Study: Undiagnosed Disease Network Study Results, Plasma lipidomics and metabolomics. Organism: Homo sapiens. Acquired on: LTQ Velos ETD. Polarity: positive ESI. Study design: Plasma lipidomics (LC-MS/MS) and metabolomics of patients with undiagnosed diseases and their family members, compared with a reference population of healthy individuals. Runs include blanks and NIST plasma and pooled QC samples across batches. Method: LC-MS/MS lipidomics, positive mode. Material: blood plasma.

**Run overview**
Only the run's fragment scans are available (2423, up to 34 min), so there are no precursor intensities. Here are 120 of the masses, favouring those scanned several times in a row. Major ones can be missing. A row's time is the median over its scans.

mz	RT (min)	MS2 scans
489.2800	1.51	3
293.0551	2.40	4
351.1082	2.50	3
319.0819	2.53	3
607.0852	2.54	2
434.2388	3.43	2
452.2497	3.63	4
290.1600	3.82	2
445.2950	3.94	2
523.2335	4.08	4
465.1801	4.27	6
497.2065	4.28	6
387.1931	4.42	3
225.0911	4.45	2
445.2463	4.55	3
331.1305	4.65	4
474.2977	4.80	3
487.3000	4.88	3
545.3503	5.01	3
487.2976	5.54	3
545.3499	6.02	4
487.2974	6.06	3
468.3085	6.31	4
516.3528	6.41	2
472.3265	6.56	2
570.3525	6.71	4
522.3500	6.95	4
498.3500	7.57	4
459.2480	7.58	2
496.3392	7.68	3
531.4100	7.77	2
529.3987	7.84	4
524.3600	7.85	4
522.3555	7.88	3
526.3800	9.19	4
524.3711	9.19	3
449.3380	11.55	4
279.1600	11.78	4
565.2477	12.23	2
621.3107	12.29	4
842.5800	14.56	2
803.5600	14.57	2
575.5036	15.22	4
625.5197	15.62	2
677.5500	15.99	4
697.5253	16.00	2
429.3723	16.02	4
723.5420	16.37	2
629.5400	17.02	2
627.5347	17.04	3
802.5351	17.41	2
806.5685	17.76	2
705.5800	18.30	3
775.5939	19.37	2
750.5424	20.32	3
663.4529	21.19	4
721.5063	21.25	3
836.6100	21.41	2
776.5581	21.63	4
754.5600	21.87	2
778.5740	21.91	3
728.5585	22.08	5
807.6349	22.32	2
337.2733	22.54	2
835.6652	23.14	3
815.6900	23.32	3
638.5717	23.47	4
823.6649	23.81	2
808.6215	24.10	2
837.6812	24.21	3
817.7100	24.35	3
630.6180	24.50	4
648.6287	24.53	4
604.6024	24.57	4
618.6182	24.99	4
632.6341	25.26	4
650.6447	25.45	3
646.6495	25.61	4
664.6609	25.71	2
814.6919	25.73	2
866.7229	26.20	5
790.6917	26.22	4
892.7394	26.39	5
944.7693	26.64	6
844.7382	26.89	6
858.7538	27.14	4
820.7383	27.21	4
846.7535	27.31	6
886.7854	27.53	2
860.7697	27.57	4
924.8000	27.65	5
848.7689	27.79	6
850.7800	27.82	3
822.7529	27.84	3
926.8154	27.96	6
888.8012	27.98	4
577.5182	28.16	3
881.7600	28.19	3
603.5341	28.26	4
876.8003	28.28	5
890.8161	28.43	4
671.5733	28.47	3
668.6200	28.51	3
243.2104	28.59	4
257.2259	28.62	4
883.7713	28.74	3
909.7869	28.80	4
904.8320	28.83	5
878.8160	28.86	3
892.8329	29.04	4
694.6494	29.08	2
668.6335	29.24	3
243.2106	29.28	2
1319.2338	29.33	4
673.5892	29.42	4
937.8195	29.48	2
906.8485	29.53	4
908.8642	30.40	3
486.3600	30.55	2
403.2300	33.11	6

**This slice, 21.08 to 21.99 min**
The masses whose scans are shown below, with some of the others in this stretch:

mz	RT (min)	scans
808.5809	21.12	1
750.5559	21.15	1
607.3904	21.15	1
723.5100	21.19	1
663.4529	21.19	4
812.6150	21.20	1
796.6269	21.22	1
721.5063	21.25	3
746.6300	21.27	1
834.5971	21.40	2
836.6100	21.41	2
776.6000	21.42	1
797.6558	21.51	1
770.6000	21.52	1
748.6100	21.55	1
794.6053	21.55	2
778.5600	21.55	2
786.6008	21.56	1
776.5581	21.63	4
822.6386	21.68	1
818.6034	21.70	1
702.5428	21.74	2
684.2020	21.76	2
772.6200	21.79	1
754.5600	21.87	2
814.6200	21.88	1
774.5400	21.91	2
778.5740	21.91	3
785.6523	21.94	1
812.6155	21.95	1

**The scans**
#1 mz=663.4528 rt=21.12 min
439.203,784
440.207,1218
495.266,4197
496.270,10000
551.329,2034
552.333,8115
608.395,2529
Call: Likely Tris(2,4-di-tert-butylphenyl)phosphate, CC(C)(C)c1ccc(OP(=O)(Oc2ccc(C(C)(C)C)cc2C(C)(C)C)Oc2ccc(C(C)(C)C)cc2C(C)(C)C)c(C(C)(C)C)c1 (C42H63O4P, [M+H]+).

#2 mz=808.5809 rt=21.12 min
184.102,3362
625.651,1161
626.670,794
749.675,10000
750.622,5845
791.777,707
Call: Ion formula probably C44H84NNaO8P+. This scan alone may not settle the call. Some main peaks are unassigned, so the spectrum may be mixed.

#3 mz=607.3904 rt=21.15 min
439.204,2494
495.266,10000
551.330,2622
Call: Likely formula C38H55O4P ([M+H]+, ion C38H56O4P+). (p = 0.88). Likely class: Organic phosphoric acids and derivatives.
Assigned peaks:
551.330: C34H48O4P+ loss of C4H8
495.266: C30H40O4P+ loss of C8H16
439.204: C26H32O4P+ loss of C12H24
Possible structures for C38H55O4P [M+H]+ (probability):
CC(C)(C)c1ccc(OP(=O)(Oc2ccc(C(C)(C)C)cc2C(C)(C)C)Oc2ccc(C(C)(C)C)cc2C(C)(C)C)cc1 (in silico) (0.16)
(2-tert-butylphenyl) bis(2,4-ditert-butylphenyl) phosphate, CC(C)(C)c1ccc(OP(=O)(Oc2ccccc2C(C)(C)C)Oc2ccc(C(C)(C)C)cc2C(C)(C)C)c(C(C)(C)C)c1 (0.04)
none of these (0.80)

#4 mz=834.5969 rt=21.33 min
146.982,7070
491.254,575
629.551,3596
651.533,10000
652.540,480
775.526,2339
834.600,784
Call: Ion formula probably C46H86NNaO8P+. (p = 0.59). Likely class: Glycerophospholipids.
Assigned peaks:
834.600: C46H86NNaO8P+ precursor
775.526: C43H77NaO8P+ loss of C3H9N
652.540: C37H76NNaO4P+ loss of C9H10O4
629.551: C41H73O4+
491.254: C25H41NaO6P+
146.982: C2H5NaO4P+

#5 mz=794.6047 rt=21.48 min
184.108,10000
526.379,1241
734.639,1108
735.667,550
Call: Ion formula probably C46H85NO7P+.

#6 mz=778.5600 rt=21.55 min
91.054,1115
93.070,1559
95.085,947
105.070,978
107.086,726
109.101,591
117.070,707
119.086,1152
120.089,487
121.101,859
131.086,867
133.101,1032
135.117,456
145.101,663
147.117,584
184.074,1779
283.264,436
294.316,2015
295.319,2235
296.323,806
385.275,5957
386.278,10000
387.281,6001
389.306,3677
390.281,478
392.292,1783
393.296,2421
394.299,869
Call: Low-mass fragments fit 147.117 C11H15+, 145.101 C11H13+, 133.101 C10H13+, 131.086 C10H11+, 121.101 C9H13+, 119.086 C9H11+, 117.070 C9H9+, 109.101 C8H13+, 107.086 C8H11+, 105.070 C8H9+, 95.085 C7H11+, 93.070 C7H9+, 91.054 C7H7+.

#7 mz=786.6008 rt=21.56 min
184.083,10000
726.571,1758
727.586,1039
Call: Ion formula probably C44H85NO8P+.

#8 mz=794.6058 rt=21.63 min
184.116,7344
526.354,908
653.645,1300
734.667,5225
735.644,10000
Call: Ion formula probably C46H85NO7P+.

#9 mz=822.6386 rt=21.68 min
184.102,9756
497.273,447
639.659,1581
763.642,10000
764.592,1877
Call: Ion formula probably C48H89NO7P+. This scan alone may not settle the call.

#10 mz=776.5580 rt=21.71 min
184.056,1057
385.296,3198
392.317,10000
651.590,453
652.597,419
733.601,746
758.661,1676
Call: Tentatively the lipid PE 40:5 (C45H80NO8P, [M+H-H2O]+). (p = 0.60).
Assigned peaks:
392.317: C24H42NO3+

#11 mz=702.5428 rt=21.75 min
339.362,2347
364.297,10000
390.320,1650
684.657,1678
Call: Ion formula probably C39H77NO7P+. (p = 0.79). Likely class: Glycerophospholipids. This scan alone may not settle the call.
Assigned peaks:
364.297: C19H43NO3P+
339.362: C23H47O+

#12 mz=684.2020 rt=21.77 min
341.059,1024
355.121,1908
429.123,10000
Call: Likely siloxane background ion. This scan alone may not settle the call. (p = 0.93)

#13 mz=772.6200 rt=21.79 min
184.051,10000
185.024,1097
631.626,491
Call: Ion formula probably C44H87NO7P+. This scan alone may not settle the call. (p = 0.81).
Assigned peaks:
184.051: C12H8O2+•

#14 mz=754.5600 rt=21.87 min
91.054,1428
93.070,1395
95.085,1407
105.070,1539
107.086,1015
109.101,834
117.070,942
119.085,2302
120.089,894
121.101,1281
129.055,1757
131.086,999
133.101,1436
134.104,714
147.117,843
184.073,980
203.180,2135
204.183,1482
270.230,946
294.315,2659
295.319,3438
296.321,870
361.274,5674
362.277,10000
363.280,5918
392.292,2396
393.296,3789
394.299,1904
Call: Low-mass fragments fit 147.117 C11H15+, 133.101 C10H13+, 131.086 C10H11+, 129.055 C6H9O3+, 121.101 C9H13+, 119.085 C9H11+, 117.070 C9H9+, 109.101 C8H13+, 107.086 C8H11+, 105.070 C8H9+, 95.085 C7H11+, 93.070 C7H9+, 91.054 C7H7+.

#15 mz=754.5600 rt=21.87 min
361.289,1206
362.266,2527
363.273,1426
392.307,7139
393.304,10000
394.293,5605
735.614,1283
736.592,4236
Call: Formula candidates: C46H76NO7+ 0.44.

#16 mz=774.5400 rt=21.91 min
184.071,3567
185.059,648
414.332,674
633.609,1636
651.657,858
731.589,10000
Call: Ion formula probably C45H77NO7P+. This scan alone may not settle the call. Some main peaks are unassigned, so the spectrum may be mixed.

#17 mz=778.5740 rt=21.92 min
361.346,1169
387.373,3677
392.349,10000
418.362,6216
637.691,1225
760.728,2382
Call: Composition C45H81NO7P+; not identified further. This scan alone may not settle the call.

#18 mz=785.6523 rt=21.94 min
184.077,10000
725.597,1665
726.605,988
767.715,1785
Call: Composition C45H90N2O6P+; not identified further.

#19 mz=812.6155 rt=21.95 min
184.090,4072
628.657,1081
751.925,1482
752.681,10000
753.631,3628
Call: Ion formula probably C46H87NO8P+. This scan alone may not settle the call. Some main peaks are unassigned, so the spectrum may be mixed.

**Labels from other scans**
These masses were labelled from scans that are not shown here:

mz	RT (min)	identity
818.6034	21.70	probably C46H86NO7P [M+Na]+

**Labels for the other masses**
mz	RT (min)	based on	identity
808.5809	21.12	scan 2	tentatively C44H84NNaO8P+ (the spectrum may be mixed)
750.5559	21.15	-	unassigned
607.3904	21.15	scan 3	probably C38H55O4P [M+H]+
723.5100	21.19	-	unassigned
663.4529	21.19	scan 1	likely Tris(2,4-di-tert-butylphenyl)phosphate, C42H63O4P [M+H]+, usually a lab contaminant
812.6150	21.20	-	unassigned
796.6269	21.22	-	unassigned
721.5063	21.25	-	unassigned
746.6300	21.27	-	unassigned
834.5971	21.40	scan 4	tentatively C46H86NNaO8P+
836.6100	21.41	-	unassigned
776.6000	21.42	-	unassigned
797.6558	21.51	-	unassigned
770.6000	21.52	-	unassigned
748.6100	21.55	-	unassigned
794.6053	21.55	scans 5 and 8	tentatively C46H85NO7P+
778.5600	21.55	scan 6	unassigned
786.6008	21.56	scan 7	tentatively C44H85NO8P+
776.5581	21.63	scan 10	tentatively PE 40:5, C45H80NO8P [M+H-H2O]+
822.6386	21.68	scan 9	tentatively C48H89NO7P+
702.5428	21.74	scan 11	tentatively C39H77NO7P+
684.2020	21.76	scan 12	probably a siloxane background ion
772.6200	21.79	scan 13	tentatively C44H87NO7P+
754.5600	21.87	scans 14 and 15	unassigned
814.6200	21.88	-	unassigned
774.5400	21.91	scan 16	tentatively C45H77NO7P+ (the spectrum may be mixed)
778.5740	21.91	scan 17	probably C45H81NO7P+
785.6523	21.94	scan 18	probably C45H90N2O6P+
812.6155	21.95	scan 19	tentatively C46H87NO8P+ (the spectrum may be mixed)